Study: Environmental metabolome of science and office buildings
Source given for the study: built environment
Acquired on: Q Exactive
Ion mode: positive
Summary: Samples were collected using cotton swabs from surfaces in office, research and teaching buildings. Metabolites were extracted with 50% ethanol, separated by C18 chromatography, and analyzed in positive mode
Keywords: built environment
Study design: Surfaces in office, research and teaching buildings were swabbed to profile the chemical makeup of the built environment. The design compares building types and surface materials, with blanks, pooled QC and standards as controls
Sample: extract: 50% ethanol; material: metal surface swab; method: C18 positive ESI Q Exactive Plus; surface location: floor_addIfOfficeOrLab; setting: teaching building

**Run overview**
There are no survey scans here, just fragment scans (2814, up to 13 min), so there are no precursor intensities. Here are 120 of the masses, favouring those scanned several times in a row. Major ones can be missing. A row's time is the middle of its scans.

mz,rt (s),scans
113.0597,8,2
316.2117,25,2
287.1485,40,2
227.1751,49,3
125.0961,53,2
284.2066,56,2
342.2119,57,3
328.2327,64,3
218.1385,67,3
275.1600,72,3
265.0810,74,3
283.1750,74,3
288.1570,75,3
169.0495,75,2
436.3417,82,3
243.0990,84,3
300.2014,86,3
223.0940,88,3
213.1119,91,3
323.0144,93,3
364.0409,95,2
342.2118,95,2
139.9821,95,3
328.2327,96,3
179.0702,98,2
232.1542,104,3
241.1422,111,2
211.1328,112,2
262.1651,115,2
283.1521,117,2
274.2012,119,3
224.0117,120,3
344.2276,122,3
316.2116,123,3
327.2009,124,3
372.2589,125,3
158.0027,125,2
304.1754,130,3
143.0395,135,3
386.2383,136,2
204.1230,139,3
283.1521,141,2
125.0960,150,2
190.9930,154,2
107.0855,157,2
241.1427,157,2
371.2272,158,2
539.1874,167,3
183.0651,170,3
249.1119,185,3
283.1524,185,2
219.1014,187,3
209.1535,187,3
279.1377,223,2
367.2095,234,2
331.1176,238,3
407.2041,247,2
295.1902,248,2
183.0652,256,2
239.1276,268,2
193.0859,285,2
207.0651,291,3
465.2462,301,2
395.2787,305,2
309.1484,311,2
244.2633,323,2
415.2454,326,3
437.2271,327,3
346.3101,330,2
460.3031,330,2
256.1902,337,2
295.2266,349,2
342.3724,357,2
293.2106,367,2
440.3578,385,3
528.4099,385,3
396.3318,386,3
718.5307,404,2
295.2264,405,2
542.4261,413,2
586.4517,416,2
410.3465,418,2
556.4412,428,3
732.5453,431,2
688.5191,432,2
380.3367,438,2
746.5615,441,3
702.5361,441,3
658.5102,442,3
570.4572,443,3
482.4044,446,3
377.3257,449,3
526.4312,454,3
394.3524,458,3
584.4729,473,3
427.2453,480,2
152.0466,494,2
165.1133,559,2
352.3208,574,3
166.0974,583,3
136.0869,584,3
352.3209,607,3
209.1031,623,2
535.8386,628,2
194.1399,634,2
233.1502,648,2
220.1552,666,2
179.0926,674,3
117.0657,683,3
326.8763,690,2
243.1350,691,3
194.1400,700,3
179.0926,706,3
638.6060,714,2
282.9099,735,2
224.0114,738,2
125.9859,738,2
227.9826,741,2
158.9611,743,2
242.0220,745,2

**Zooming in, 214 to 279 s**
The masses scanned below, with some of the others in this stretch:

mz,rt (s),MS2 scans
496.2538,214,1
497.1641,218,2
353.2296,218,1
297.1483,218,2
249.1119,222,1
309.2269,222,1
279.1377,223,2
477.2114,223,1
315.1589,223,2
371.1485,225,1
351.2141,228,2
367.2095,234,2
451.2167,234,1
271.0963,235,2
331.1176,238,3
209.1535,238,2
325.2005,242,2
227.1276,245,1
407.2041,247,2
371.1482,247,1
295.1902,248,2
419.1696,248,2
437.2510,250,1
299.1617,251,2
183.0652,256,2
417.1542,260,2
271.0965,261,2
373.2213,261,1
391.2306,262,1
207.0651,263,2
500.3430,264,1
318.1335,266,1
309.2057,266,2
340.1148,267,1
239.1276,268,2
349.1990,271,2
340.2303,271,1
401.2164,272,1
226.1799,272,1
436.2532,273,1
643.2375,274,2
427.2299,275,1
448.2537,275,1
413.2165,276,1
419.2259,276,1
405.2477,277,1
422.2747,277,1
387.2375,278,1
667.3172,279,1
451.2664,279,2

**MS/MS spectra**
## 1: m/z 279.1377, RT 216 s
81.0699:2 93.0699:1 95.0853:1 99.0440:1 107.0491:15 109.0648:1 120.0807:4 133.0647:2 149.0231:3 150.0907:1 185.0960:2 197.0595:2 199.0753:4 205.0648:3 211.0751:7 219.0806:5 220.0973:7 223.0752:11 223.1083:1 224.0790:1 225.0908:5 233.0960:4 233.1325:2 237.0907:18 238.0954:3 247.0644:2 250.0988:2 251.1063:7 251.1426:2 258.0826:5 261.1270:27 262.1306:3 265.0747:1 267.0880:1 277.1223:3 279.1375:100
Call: Level 4: C19H19O2+.
Peaks: 279.1375 = precursor; 261.1270 = C19H17O+; 251.1426 = C18H19O+; 251.1063 = C17H15O2+; 237.0907 = C16H13O2+; 233.1325 = C18H17+; 233.0960 = C17H13O+; 225.0908 = C15H13O2+; 223.0752 = C15H11O2+; 219.0806 = C16H11O+; 211.0751 = C14H11O2+; 205.0648 = C15H9O+; 199.0753 = C13H11O2+; 197.0595 = C13H9O2+; 185.0960 = C13H13O+; 133.0647 = C9H9O+; 109.0648 = C7H9O+; 107.0491 = C7H7O+; 95.0853 = C7H11+; 93.0699 = C7H9+; 81.0699 = C6H9+

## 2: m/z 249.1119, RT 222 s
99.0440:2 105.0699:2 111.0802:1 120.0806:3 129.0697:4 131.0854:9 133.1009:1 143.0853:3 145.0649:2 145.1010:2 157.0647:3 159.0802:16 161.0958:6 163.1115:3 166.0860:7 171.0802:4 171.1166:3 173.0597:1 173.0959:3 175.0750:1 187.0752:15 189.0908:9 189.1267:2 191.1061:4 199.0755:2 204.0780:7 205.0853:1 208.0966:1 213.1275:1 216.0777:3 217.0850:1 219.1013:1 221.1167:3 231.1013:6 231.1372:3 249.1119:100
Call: Level 4: C14H17O4+.
Peaks: 249.1119 = precursor; 231.1013 = C14H15O3+; 221.1167 = C13H17O3+; 219.1013 = C13H15O3+; 217.0850 = C13H13O3+; 216.0777 = C13H12O3+•; 205.0853 = C12H13O3+; 204.0780 = C12H12O3+•; 199.0755 = C13H11O2+; 191.1061 = C12H15O2+; 189.0908 = C12H13O2+; 187.0752 = C12H11O2+; 175.0750 = C11H11O2+; 173.0959 = C12H13O+; 173.0597 = C11H9O2+; 171.1166 = C13H15+; 171.0802 = C12H11O+; 163.1115 = C11H15O+; 161.0958 = C11H13O+; 159.0802 = C11H11O+; 157.0647 = C11H9O+; 145.1010 = C11H13+; 145.0649 = C10H9O+; 143.0853 = C11H11+; 133.1009 = C10H13+; 131.0854 = C10H11+; 129.0697 = C10H9+; 111.0802 = C7H11O+; 105.0699 = C8H9+; 99.0440 = C5H7O2+

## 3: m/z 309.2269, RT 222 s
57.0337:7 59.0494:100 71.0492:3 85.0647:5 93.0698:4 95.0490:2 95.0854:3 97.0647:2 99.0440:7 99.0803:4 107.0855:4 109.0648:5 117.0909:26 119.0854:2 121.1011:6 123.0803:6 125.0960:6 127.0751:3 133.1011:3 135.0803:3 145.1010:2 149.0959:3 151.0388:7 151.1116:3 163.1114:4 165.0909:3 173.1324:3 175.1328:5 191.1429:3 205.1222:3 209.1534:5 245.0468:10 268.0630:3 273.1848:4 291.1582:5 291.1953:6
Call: Likely formula C15H32O6 ([M+H]+, ion C15H33O6+). (p = 0.99). Likely class: Organooxygen compounds.
Peaks: 209.1534 = C13H21O2+; 175.1328 = C9H19O3+; 163.1114 = C11H15O+; 125.0960 = C8H13O+; 123.0803 = C8H11O+; 121.1011 = C9H13+; 117.0909 = C6H13O2+; 109.0648 = C7H9O+; 107.0855 = C8H11+; 99.0803 = C6H11O+; 99.0440 = C5H7O2+; 85.0647 = C5H9O+; 59.0494 = C3H7O+; 57.0337 = C3H5O+
Candidates for C15H32O6 [M+H]+, with the chance of each: PPG (5), CC(O)COC(C)COC(C)COC(C)COC(C)CO, p=0.12; something else, p=0.88

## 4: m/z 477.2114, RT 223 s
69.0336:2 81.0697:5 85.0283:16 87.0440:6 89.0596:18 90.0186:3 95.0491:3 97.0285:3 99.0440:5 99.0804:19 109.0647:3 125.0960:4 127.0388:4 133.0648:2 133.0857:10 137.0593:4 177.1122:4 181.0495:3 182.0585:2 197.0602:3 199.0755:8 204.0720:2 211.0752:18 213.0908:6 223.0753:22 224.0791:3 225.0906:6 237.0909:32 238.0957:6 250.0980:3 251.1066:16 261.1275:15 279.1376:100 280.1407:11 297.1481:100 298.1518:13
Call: Likely formula C25H32O9 ([M+H]+, ion C25H33O9+). (p = 0.98).
Peaks: 297.1481 = C19H21O3+; 279.1376 = C19H19O2+; 261.1275 = C19H17O+; 251.1066 = C17H15O2+; 237.0909 = C16H13O2+; 225.0906 = C15H13O2+; 223.0753 = C15H11O2+; 213.0908 = C14H13O2+; 211.0752 = C14H11O2+; 199.0755 = C13H11O2+; 133.0857 = C6H13O3+; 125.0960 = C8H13O+; 99.0804 = C6H11O+; 99.0440 = C5H7O2+; 89.0596 = C4H9O2+; 87.0440 = C4H7O2+; 85.0283 = C4H5O2+; 81.0697 = C6H9+

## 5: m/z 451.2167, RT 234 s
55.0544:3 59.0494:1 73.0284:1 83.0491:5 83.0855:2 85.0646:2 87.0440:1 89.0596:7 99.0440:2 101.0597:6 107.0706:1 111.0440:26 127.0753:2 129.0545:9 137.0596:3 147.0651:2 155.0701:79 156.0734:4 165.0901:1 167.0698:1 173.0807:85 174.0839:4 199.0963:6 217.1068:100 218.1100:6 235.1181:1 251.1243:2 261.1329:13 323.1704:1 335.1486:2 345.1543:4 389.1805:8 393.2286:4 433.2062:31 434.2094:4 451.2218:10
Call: Likely formula C20H34O11 ([M+H]+, ion C20H35O11+). (p = 1.00). Likely class: Carboxylic acids and derivatives.
Peaks: 451.2218 = precursor; 433.2062 = C20H33O10+; 389.1805 = C18H29O9+; 261.1329 = C12H21O6+; 217.1068 = C10H17O5+; 199.0963 = C10H15O4+; 173.0807 = C8H13O4+; 155.0701 = C8H11O3+; 129.0545 = C6H9O3+; 111.0440 = C6H7O2+; 101.0597 = C5H9O2+; 89.0596 = C4H9O2+; 83.0491 = C5H7O+
Candidates for C20H34O11 [M+H]+, with the chance of each: O=C(O)CCCCC(=O)OCCOCCOC(=O)CCCCC(=O)OCCOCCO (in silico), p=0.08; O=C(CCCCC(=O)OCCOCCOC(=O)CCCCC(=O)OCCO)OCCO (in silico), p=0.06; something else, p=0.86

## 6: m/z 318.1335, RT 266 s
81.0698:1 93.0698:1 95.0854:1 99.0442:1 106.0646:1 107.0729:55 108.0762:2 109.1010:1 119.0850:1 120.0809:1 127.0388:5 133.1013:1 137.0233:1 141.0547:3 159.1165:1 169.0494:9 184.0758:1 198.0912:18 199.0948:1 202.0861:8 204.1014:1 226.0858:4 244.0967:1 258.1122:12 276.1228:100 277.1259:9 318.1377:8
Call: Likely formula C17H19NO5 ([M+H]+, ion C17H20NO5+). (p = 0.83).
Peaks: 276.1228 = C15H18NO4+; 258.1122 = C15H16NO3+; 226.0858 = C14H12NO2+; 202.0861 = C12H12NO2+; 198.0912 = C13H12NO+; 169.0494 = C8H9O4+; 127.0388 = C6H7O3+; 107.0729 = C7H9N+•

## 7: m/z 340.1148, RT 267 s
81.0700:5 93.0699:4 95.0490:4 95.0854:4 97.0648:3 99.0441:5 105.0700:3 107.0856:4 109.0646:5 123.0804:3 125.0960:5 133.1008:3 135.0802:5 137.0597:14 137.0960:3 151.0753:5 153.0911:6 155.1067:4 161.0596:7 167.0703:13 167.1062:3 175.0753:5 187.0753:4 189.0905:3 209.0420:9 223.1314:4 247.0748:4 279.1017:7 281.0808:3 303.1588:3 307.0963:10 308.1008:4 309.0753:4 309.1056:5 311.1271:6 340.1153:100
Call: Comes out with scan 6, and together they fit one molecule, C17H19NO5, as [M+H]+ there and [M+Na]+ here. The ion is then C17H19NNaO5+.
Peaks: 340.1153 = precursor; 281.0808 = C17H13O4+; 247.0748 = C17H11O2+; 209.0420 = C8H10NaO5+; 189.0905 = C12H13O2+; 187.0753 = C12H11O2+; 175.0753 = C11H11O2+; 167.1062 = C10H15O2+; 167.0703 = C9H11O3+; 161.0596 = C10H9O2+; 155.1067 = C9H15O2+; 153.0911 = C9H13O2+; 151.0753 = C9H11O2+; 137.0960 = C9H13O+; 137.0597 = C8H9O2+; 135.0802 = C9H11O+; 133.1008 = C10H13+; 125.0960 = C8H13O+; 123.0804 = C8H11O+; 109.0646 = C7H9O+; 107.0856 = C8H11+; 105.0700 = C8H9+; 99.0441 = C5H7O2+; 97.0648 = C6H9O+; 95.0854 = C7H11+; 95.0490 = C6H7O+; 93.0699 = C7H9+; 81.0700 = C6H9+

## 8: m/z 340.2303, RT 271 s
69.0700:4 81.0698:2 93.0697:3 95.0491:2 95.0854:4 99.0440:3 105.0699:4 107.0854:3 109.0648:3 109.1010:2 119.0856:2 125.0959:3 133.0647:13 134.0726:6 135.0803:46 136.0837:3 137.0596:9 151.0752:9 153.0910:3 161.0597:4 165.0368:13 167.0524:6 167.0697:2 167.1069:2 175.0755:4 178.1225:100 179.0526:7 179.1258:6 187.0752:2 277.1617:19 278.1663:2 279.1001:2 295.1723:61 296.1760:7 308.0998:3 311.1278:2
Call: Likely formula C19H33NO2S ([M+H]+, ion C19H34NO2S+). (p = 0.80).
Peaks: 295.1723 = C17H27O2S+; 277.1617 = C17H25OS+; 179.0526 = C10H11OS+; 178.1225 = C11H16NO+; 167.0524 = C9H11OS+; 165.0368 = C9H9OS+; 151.0752 = C9H11O2+; 137.0596 = C8H9O2+; 135.0803 = C9H11O+; 133.0647 = C9H9O+; 105.0699 = C8H9+; 69.0700 = C5H9+

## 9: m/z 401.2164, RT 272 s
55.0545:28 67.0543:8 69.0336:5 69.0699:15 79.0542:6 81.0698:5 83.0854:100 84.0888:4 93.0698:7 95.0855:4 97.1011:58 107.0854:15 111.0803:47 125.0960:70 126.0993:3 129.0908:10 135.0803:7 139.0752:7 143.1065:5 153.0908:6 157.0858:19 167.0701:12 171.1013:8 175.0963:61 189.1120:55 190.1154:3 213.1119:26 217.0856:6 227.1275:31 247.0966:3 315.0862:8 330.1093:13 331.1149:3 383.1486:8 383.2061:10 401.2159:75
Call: Tentative composition C20H33O8+. (p = 0.70).
Peaks: 401.2159 = precursor; 383.2061 = C20H31O7+; 227.1275 = C12H19O4+; 217.0856 = C13H13O3+; 213.1119 = C11H17O4+; 189.1120 = C9H17O4+; 175.0963 = C8H15O4+; 171.1013 = C9H15O3+; 167.0701 = C9H11O3+; 157.0858 = C8H13O3+; 153.0908 = C9H13O2+; 143.1065 = C8H15O2+; 139.0752 = C8H11O2+; 135.0803 = C9H11O+; 129.0908 = C7H13O2+; 125.0960 = C8H13O+; 111.0803 = C7H11O+; 107.0854 = C8H11+; 97.1011 = C7H13+; 93.0698 = C7H9+; 83.0854 = C6H11+; 81.0698 = C6H9+; 79.0542 = C6H7+; 69.0699 = C5H9+; 69.0336 = C4H5O+; 67.0543 = C5H7+; 55.0545 = C4H7+

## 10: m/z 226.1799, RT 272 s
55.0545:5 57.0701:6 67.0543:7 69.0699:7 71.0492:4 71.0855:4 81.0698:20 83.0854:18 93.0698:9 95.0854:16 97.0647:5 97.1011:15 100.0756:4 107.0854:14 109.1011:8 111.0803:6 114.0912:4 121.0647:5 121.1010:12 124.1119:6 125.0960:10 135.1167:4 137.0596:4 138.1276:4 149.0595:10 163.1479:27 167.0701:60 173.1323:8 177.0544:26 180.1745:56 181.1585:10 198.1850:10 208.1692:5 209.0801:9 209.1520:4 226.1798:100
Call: Tentative composition C13H24NO2+. (p = 0.81).
Peaks: 226.1798 = precursor; 208.1692 = C13H22NO+; 198.1850 = C12H24NO+; 181.1585 = C12H21O+; 180.1745 = C12H22N+; 173.1323 = C13H17+; 163.1479 = C12H19+; 138.1276 = C9H16N+; 135.1167 = C10H15+; 125.0960 = C8H13O+; 124.1119 = C8H14N+; 121.1010 = C9H13+; 121.0647 = C8H9O+; 114.0912 = C6H12NO+; 111.0803 = C7H11O+; 109.1011 = C8H13+; 107.0854 = C8H11+; 100.0756 = C5H10NO+; 97.1011 = C7H13+; 97.0647 = C6H9O+; 95.0854 = C7H11+; 93.0698 = C7H9+; 83.0854 = C6H11+; 81.0698 = C6H9+; 71.0855 = C5H11+; 71.0492 = C4H7O+; 69.0699 = C5H9+; 67.0543 = C5H7+; 57.0701 = C4H9+; 55.0545 = C4H7+

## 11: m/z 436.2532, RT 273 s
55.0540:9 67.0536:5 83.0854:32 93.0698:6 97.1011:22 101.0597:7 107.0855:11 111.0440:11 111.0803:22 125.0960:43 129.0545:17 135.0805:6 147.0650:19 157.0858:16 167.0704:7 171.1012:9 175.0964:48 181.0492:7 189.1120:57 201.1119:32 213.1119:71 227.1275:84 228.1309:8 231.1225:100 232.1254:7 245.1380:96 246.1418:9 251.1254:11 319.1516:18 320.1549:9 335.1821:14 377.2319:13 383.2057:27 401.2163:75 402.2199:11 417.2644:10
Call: Tentative composition C20H38NO9+.
Peaks: 401.2163 = C20H33O8+; 383.2057 = C20H31O7+; 245.1380 = C12H21O5+; 231.1225 = C11H19O5+; 227.1275 = C12H19O4+; 213.1119 = C11H17O4+; 201.1119 = C10H17O4+; 189.1120 = C9H17O4+; 181.0492 = C9H9O4+; 175.0964 = C8H15O4+; 171.1012 = C9H15O3+; 167.0704 = C9H11O3+; 157.0858 = C8H13O3+; 147.0650 = C6H11O4+; 135.0805 = C9H11O+; 129.0545 = C6H9O3+; 125.0960 = C8H13O+; 111.0803 = C7H11O+; 111.0440 = C6H7O2+; 107.0855 = C8H11+; 101.0597 = C5H9O2+; 97.1011 = C7H13+; 93.0698 = C7H9+; 83.0854 = C6H11+; 67.0536 = C5H7+; 55.0540 = C4H7+

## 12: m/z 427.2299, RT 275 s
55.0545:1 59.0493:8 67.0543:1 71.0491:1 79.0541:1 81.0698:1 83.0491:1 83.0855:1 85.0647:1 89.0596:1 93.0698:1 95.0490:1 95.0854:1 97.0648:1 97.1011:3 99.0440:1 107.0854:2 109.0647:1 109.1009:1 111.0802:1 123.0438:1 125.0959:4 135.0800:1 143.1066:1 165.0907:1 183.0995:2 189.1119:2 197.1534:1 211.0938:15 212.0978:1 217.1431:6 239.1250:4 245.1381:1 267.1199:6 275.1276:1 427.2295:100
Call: Tentative composition C20H36NaO8+.
Peaks: 427.2295 = precursor; 267.1199 = C12H20NaO5+; 245.1381 = C12H21O5+; 239.1250 = C11H20NaO4+; 217.1431 = C11H21O4+; 211.0938 = C9H16NaO4+; 197.1534 = C12H21O2+; 189.1119 = C9H17O4+; 183.0995 = C8H16NaO3+; 143.1066 = C8H15O2+; 125.0959 = C8H13O+; 123.0438 = C7H7O2+; 109.1009 = C8H13+; 109.0647 = C7H9O+; 107.0854 = C8H11+; 99.0440 = C5H7O2+; 97.1011 = C7H13+; 95.0854 = C7H11+; 95.0490 = C6H7O+; 93.0698 = C7H9+; 89.0596 = C4H9O2+; 83.0855 = C6H11+; 83.0491 = C5H7O+; 81.0698 = C6H9+; 79.0541 = C6H7+; 71.0491 = C4H7O+; 67.0543 = C5H7+; 59.0493 = C3H7O+; 55.0545 = C4H7+

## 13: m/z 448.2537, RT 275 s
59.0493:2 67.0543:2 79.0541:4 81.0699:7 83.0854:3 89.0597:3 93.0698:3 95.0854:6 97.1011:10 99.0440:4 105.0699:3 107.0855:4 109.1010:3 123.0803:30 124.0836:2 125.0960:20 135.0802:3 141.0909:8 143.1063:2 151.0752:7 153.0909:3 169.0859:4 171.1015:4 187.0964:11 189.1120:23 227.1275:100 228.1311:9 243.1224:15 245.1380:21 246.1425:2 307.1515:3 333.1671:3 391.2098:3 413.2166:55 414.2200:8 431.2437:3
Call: Tentative composition C21H38NO9+.
Peaks: 413.2166 = C21H33O8+; 245.1380 = C12H21O5+; 243.1224 = C12H19O5+; 227.1275 = C12H19O4+; 189.1120 = C9H17O4+; 187.0964 = C9H15O4+; 171.1015 = C9H15O3+; 169.0859 = C9H13O3+; 151.0752 = C9H11O2+; 141.0909 = C8H13O2+; 125.0960 = C8H13O+; 123.0803 = C8H11O+; 107.0855 = C8H11+; 97.1011 = C7H13+; 95.0854 = C7H11+; 81.0699 = C6H9+

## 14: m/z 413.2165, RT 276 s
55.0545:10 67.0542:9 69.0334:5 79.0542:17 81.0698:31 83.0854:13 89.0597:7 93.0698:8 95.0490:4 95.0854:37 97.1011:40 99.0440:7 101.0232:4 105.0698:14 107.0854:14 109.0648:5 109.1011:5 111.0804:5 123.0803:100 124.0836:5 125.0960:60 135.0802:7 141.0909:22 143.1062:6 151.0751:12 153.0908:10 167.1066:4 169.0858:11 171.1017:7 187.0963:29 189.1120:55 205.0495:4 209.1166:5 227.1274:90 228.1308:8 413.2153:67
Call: Tentative composition C21H33O8+. Another ion of the same compound would help confirm this. (p = 0.87).
Peaks: 413.2153 = precursor; 227.1274 = C12H19O4+; 209.1166 = C12H17O3+; 205.0495 = C11H9O4+; 189.1120 = C9H17O4+; 187.0963 = C9H15O4+; 171.1017 = C9H15O3+; 169.0858 = C9H13O3+; 167.1066 = C10H15O2+; 153.0908 = C9H13O2+; 151.0751 = C9H11O2+; 143.1062 = C8H15O2+; 141.0909 = C8H13O2+; 135.0802 = C9H11O+; 125.0960 = C8H13O+; 123.0803 = C8H11O+; 111.0804 = C7H11O+; 109.1011 = C8H13+; 109.0648 = C7H9O+; 107.0854 = C8H11+; 105.0698 = C8H9+; 101.0232 = C4H5O3+; 99.0440 = C5H7O2+; 97.1011 = C7H13+; 95.0854 = C7H11+; 93.0698 = C7H9+; 89.0597 = C4H9O2+; 83.0854 = C6H11+; 81.0698 = C6H9+; 79.0542 = C6H7+; 69.0334 = C4H5O+; 67.0542 = C5H7+; 55.0545 = C4H7+

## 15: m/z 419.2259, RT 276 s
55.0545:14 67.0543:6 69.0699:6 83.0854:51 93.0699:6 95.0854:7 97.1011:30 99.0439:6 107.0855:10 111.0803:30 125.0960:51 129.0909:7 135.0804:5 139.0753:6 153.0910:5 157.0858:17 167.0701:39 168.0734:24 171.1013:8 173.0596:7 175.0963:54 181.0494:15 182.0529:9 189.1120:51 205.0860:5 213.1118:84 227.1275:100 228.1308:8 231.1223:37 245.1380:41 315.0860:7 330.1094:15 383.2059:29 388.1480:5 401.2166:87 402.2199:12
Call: Tentative composition C20H35O9+.
Peaks: 401.2166 = C20H33O8+; 383.2059 = C20H31O7+; 245.1380 = C12H21O5+; 231.1223 = C11H19O5+; 227.1275 = C12H19O4+; 213.1118 = C11H17O4+; 205.0860 = C12H13O3+; 189.1120 = C9H17O4+; 181.0494 = C9H9O4+; 175.0963 = C8H15O4+; 173.0596 = C11H9O2+; 171.1013 = C9H15O3+; 167.0701 = C9H11O3+; 157.0858 = C8H13O3+; 153.0910 = C9H13O2+; 139.0753 = C8H11O2+; 135.0804 = C9H11O+; 129.0909 = C7H13O2+; 125.0960 = C8H13O+; 111.0803 = C7H11O+; 107.0855 = C8H11+; 99.0439 = C5H7O2+; 97.1011 = C7H13+; 95.0854 = C7H11+; 93.0699 = C7H9+; 83.0854 = C6H11+; 69.0699 = C5H9+; 67.0543 = C5H7+; 55.0545 = C4H7+

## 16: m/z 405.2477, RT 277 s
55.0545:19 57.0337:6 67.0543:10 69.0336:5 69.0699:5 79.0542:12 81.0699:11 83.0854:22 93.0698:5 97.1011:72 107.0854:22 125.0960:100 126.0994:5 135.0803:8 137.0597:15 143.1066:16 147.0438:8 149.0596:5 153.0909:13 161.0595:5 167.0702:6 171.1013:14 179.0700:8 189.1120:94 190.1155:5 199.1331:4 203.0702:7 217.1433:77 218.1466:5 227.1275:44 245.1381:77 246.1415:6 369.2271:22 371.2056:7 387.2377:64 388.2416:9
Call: Tentative composition C20H37O8+.
Peaks: 387.2377 = C20H35O7+; 371.2056 = C19H31O7+; 369.2271 = C20H33O6+; 245.1381 = C12H21O5+; 227.1275 = C12H19O4+; 217.1433 = C11H21O4+; 203.0702 = C12H11O3+; 199.1331 = C11H19O3+; 189.1120 = C9H17O4+; 179.0700 = C10H11O3+; 171.1013 = C9H15O3+; 167.0702 = C9H11O3+; 161.0595 = C10H9O2+; 153.0909 = C9H13O2+; 149.0596 = C9H9O2+; 147.0438 = C9H7O2+; 143.1066 = C8H15O2+; 137.0597 = C8H9O2+; 135.0803 = C9H11O+; 125.0960 = C8H13O+; 107.0854 = C8H11+; 97.1011 = C7H13+; 93.0698 = C7H9+; 83.0854 = C6H11+; 81.0699 = C6H9+; 79.0542 = C6H7+; 69.0699 = C5H9+; 69.0336 = C4H5O+; 67.0543 = C5H7+; 57.0337 = C3H5O+; 55.0545 = C4H7+

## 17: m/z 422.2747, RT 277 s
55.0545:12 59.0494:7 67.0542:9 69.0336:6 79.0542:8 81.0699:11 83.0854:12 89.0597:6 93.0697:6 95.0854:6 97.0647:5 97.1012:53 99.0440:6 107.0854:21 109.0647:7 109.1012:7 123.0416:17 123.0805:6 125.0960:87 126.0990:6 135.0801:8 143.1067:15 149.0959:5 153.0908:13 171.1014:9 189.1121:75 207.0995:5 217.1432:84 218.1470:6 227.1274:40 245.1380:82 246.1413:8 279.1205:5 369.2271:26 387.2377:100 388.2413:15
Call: Tentative composition C20H40NO8+.
Peaks: 387.2377 = C20H35O7+; 369.2271 = C20H33O6+; 245.1380 = C12H21O5+; 227.1274 = C12H19O4+; 217.1432 = C11H21O4+; 189.1121 = C9H17O4+; 171.1014 = C9H15O3+; 153.0908 = C9H13O2+; 149.0959 = C10H13O+; 143.1067 = C8H15O2+; 135.0801 = C9H11O+; 125.0960 = C8H13O+; 123.0805 = C8H11O+; 109.1012 = C8H13+; 109.0647 = C7H9O+; 107.0854 = C8H11+; 99.0440 = C5H7O2+; 97.1012 = C7H13+; 97.0647 = C6H9O+; 95.0854 = C7H11+; 93.0697 = C7H9+; 89.0597 = C4H9O2+; 83.0854 = C6H11+; 81.0699 = C6H9+; 79.0542 = C6H7+; 69.0336 = C4H5O+; 67.0542 = C5H7+; 59.0494 = C3H7O+; 55.0545 = C4H7+

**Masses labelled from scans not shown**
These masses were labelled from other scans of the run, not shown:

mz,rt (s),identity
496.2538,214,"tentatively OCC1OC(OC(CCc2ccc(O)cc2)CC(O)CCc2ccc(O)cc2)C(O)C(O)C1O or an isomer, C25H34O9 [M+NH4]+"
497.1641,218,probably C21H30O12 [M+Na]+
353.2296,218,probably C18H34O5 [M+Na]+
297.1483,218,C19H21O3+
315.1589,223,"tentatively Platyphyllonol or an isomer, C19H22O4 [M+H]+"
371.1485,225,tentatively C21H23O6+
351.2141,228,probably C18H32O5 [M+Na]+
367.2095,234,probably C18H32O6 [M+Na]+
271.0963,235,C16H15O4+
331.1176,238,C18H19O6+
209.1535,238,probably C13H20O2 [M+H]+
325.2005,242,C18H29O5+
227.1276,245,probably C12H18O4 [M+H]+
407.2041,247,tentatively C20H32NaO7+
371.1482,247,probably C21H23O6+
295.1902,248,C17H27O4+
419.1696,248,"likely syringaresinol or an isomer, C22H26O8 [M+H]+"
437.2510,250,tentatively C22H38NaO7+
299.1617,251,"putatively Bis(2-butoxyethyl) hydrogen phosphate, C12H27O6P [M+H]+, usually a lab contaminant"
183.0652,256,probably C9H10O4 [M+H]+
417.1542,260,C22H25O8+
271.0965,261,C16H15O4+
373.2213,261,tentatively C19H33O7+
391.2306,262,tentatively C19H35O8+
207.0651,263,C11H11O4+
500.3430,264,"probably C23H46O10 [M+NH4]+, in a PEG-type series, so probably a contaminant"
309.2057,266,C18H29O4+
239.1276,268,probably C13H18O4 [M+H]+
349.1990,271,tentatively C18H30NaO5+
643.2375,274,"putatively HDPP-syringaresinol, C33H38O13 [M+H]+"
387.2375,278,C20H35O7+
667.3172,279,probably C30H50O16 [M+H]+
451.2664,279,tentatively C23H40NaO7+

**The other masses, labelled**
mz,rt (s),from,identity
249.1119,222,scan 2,C14H17O4+
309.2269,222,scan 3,probably C15H32O6 [M+H]+
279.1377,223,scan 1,C19H19O2+
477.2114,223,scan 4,probably C25H32O9 [M+H]+
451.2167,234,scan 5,probably C20H34O11 [M+H]+
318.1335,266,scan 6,probably C17H19NO5 [M+H]+
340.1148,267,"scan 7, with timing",probably [M+Na]+ of the molecule that gives 318.1335 (C17H19NO5)
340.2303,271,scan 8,probably C19H33NO2S [M+H]+
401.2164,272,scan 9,tentatively C20H33O8+
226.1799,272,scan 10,tentatively C13H24NO2+
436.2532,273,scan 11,tentatively C20H38NO9+
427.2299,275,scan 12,tentatively C20H36NaO8+
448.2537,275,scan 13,tentatively C21H38NO9+
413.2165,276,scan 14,tentatively C21H33O8+
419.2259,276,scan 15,tentatively C20H35O9+
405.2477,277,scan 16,tentatively C20H37O8+
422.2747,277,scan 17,tentatively C20H40NO8+

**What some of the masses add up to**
- At 266 s, 2 masses probably come from one molecule, C17H19NO5: 318.1335 [M+H]+ and 340.1148 [M+Na]+.